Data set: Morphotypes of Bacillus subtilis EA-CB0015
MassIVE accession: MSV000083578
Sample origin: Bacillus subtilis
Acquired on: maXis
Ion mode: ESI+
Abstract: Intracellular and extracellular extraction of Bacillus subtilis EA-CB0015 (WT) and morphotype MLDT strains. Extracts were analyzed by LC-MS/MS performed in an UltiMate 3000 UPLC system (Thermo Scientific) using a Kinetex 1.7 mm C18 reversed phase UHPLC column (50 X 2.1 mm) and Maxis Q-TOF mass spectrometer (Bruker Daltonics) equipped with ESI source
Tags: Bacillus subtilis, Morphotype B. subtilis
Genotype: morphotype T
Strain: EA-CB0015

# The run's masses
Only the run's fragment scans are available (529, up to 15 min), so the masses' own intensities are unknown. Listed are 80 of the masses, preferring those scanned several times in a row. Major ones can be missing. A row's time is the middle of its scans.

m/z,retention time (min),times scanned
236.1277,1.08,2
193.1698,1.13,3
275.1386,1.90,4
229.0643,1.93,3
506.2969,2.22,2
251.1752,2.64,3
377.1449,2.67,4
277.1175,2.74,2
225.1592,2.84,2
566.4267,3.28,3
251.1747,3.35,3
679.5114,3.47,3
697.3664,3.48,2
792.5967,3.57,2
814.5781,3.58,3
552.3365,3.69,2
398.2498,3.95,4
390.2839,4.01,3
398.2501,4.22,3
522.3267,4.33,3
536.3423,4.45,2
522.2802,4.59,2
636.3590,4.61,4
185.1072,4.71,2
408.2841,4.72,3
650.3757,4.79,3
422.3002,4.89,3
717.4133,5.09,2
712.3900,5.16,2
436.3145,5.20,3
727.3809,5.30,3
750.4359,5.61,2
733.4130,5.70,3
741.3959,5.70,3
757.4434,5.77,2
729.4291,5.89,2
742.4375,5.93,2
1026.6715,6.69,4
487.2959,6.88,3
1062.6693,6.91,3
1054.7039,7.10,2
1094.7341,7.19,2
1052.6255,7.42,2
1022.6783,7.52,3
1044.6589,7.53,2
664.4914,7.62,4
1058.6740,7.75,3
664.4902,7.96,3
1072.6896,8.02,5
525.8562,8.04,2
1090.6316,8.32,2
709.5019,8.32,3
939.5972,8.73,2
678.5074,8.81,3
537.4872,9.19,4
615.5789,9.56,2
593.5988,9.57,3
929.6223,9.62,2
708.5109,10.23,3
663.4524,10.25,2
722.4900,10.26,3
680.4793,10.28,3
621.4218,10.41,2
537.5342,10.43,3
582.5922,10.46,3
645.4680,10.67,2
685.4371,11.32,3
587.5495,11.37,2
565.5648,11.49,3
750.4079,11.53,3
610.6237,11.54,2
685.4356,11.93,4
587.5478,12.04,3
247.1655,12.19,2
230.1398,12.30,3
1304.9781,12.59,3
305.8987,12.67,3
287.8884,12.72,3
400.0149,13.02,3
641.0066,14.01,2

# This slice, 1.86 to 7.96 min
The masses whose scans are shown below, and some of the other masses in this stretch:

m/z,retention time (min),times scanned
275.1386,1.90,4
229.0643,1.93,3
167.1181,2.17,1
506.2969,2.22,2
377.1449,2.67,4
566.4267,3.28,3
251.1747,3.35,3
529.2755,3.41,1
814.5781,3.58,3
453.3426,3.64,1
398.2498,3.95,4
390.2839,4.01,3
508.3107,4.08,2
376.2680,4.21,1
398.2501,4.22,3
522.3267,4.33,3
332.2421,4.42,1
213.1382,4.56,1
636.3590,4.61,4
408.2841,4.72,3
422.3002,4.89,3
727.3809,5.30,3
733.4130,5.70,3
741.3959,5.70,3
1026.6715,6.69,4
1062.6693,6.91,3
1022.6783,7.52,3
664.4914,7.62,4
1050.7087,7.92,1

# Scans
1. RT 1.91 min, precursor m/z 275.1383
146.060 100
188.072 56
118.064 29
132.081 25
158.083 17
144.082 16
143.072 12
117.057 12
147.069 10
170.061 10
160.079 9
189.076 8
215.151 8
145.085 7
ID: C15H19N2O3+; most likely C15H18N2O3 as [M+H]+. No structure assigned. This scan alone may not settle the call. Estimated probability 0.89.
Fragment ions:
  118.064 C8H8N+
  132.081 C9H10N+
  144.082 C10H10N+
  146.060 C9H8NO+
  170.061 C11H8NO+
  188.072 C11H10NO2+ loss of C4H9NO

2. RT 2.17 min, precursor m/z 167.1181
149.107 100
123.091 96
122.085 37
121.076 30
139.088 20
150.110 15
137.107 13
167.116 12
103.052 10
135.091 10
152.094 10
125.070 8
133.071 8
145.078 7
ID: C9H15N2O+; most likely C9H14N2O as [M+H]+. No structure assigned. This scan alone may not settle the call. Estimated probability 0.91.
Fragment ions:
  121.076 C7H9N2+ loss of C2H6O
  123.091 C7H11N2+ loss of C2H4O
  135.091 C8H11N2+ loss of CH4O
  137.107 C8H13N2+ loss of CH2O
  149.107 C9H13N2+ loss of H2O

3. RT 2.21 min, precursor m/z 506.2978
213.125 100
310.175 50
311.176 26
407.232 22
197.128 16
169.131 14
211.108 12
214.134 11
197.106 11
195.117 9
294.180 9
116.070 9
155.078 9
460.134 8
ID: C25H40N5O6+; most likely C25H39N5O6 as [M+H]+. No structure assigned. Estimated probability 0.93. Class: Polypeptides. This scan alone may not settle the call.
Fragment ions:
  116.070 C5H10NO2+
  195.117 C15H15+
  197.106 C13H13N2+
  197.128 C10H17N2O2+
  211.108 C10H15N2O3+
  213.125 C10H17N2O3+
  214.134 C13H16N3+
  311.176 C19H23N2O2+
  407.232 C20H31N4O5+ loss of C5H9NO
Ranked candidates for C25H39N5O6 [M+H]+:
  0.18 CC(C)C(N)C(=O)N1CCCC1C(=O)N1CCCC1C(=O)N1CCCC1C(=O)N1CCCC1C(=O)O (in silico)
  0.82 none of these

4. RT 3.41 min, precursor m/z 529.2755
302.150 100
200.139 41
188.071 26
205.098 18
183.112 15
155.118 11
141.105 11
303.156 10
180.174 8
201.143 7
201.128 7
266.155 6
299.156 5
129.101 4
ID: C26H37N6O6+; most likely C26H36N6O6 as [M+H]+. No structure assigned. Estimated probability 0.96.
Fragment ions:
  155.118 C8H15N2O+
  180.174 C12H22N+
  183.112 C9H15N2O2+
  188.071 C11H10NO2+
  200.139 C9H18N3O2+
  201.128 C14H17O+
  205.098 C11H13N2O2+
  266.155 C18H20NO+
  302.150 C16H20N3O3+
Ranked candidates for C26H36N6O6 [M+H]+:
  0.14 CCC(C)C(NC(=O)C(N)CC(N)=O)C(=O)N1CCCC1C(=O)NC(Cc1c[nH]c2ccccc12)C(=O)O (in silico)
  0.04 CC(C)CC(NC(=O)C(N)CC(N)=O)C(=O)N1CCCC1C(=O)NC(Cc1c[nH]c2ccccc12)C(=O)O (in silico)
  0.82 none of these

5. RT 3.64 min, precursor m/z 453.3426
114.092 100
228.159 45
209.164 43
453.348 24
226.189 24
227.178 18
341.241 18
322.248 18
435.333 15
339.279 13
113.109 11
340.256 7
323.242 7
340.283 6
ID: Ion formula C24H45N4O4+; adduct and structure open. Estimated probability 0.99. Class: Lactams.
Fragment ions:
  113.109 C6H13N2+
  114.092 C6H12NO+
  209.164 C12H21N2O+
  227.178 C17H23+
  228.159 C12H22NO3+
  322.248 C18H32N3O2+
  341.241 C18H33N2O4+
  435.333 C24H43N4O3+ loss of H2O
  453.348 precursor

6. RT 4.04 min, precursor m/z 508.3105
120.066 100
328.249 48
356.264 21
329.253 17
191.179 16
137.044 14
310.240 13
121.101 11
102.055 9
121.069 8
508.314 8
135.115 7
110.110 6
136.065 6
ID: Ion formula C24H46NO10+; adduct and structure open. Estimated probability 0.91.
Fragment ions:
  102.055 C4H8NO2+
  120.066 C4H10NO3+
  121.101 C9H13+
  137.044 C4H9O5+
  191.179 C14H23+
  310.240 C18H32NO3+
  328.249 C18H34NO4+
  508.314 precursor
Ranked candidates for C24H45NO10 [M+H]+:
  0.20 Broussonetine A, O=C(CCCO)CCCCCCCCCC1NC(CO)C(O)C1OC1OC(CO)C(O)C(O)C1O
  0.12 Broussonetine B, O=C(CCCCO)CCCCCCCCC1NC(CO)C(O)C1OC1OC(CO)C(O)C(O)C1O
  0.06 O=C(O)CC(CCCCCCCCCC1CCC(O)C(CO)N1)OC1OC(CO)C(O)C(O)C1O
  0.62 none of these

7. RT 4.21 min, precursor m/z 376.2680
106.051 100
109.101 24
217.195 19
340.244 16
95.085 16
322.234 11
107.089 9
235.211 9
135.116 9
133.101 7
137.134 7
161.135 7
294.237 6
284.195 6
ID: C19H38NO6+; most likely C19H37NO6 as [M+H]+. No structure assigned. Estimated probability 0.95.
Fragment ions:
  95.085 C7H11+
  106.051 C3H8NO3+
  109.101 C8H13+
  133.101 C10H13+
  135.116 C10H15+
  137.134 C10H17+
  217.195 C16H25+
Ranked candidates for C19H37NO6 [M+H]+:
  0.07 O=C(CCCCCCCC(O)CCCCCCCO)NC(CO)C(=O)O (in silico)
  0.07 O=C(CCCCCCCCC(O)CCCCCCO)NC(CO)C(=O)O (in silico)
  0.86 none of these

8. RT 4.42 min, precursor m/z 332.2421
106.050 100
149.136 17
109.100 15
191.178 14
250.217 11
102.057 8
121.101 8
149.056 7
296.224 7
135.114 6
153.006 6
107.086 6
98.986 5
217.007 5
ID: Ion formula C17H34NO5+; adduct and structure open. Estimated probability 0.92.
Fragment ions:
  106.050 C3H8NO3+
  107.086 C8H11+
  121.101 C9H13+
  191.178 C14H23+
  250.217 C16H28NO+
  296.224 C17H30NO3+ loss of 2 H2O

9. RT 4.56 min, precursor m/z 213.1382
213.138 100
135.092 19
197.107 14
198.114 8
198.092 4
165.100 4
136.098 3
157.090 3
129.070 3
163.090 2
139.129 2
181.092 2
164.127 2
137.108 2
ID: C14H17N2+; most likely C14H16N2 as [M+H]+. No structure assigned. Estimated probability 0.95.
Fragment ions:
  129.070 C10H9+ loss of C4H8N2
  135.092 C8H11N2+ loss of C6H6
  137.108 C8H13N2+ loss of C6H4
  197.107 C13H13N2+ loss of CH4
  213.138 precursor
Ranked candidates:
  0.07 3,3`-Dimethylbenzidine, Cc1cc(-c2ccc(N)c(C)c2)ccc1N as [M+H]+
  0.03 1-Methyl-4-[4-(dimethylamino)phenyl]pyridinium, CN(C)c1ccc(-c2cc[n+](C)cc2)cc1 as [M]+
  0.90 none of these

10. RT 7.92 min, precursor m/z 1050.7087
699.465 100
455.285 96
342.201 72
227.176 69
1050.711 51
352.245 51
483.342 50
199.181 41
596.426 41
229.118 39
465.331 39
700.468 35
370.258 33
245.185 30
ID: C54H96N7O13+; most likely C54H95N7O13 as [M+H]+. No structure assigned. Estimated probability 0.98.
Fragment ions:
  199.181 C11H23N2O+
  227.176 C12H23N2O2+
  1050.711 precursor

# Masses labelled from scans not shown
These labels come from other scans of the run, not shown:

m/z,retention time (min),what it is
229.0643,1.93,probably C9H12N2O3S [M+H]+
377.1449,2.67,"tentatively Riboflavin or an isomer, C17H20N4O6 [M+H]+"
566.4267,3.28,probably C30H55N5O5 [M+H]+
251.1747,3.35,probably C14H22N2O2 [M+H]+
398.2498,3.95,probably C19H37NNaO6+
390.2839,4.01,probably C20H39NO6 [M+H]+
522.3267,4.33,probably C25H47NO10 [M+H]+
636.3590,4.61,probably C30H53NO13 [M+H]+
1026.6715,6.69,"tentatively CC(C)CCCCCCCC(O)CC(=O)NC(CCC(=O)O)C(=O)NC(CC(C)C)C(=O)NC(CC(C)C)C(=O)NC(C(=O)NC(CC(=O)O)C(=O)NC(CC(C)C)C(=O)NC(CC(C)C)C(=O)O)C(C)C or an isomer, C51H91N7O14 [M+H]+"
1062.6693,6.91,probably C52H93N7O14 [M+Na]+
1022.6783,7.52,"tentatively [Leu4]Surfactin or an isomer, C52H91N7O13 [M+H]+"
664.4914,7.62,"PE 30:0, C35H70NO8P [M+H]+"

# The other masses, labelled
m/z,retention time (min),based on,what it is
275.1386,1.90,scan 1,probably C15H18N2O3 [M+H]+
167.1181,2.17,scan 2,probably C9H14N2O [M+H]+
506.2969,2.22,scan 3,probably C25H39N5O6 [M+H]+
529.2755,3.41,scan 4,probably C26H36N6O6 [M+H]+
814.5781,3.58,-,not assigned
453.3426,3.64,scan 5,C24H45N4O4+
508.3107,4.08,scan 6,C24H46NO10+
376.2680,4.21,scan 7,probably C19H37NO6 [M+H]+
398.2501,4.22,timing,probably [M+Na]+ of the molecule that gives 376.2680 (C19H37NO6)
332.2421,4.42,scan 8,C17H34NO5+
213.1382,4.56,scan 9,probably C14H16N2 [M+H]+
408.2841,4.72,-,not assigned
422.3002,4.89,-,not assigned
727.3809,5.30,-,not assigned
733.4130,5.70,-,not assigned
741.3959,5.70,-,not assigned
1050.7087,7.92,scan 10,probably C54H95N7O13 [M+H]+

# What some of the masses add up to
- At 4.21 min, 2 masses probably come from one molecule, C19H37NO6: 376.2680 [M+H]+ and 398.2501 [M+Na]+.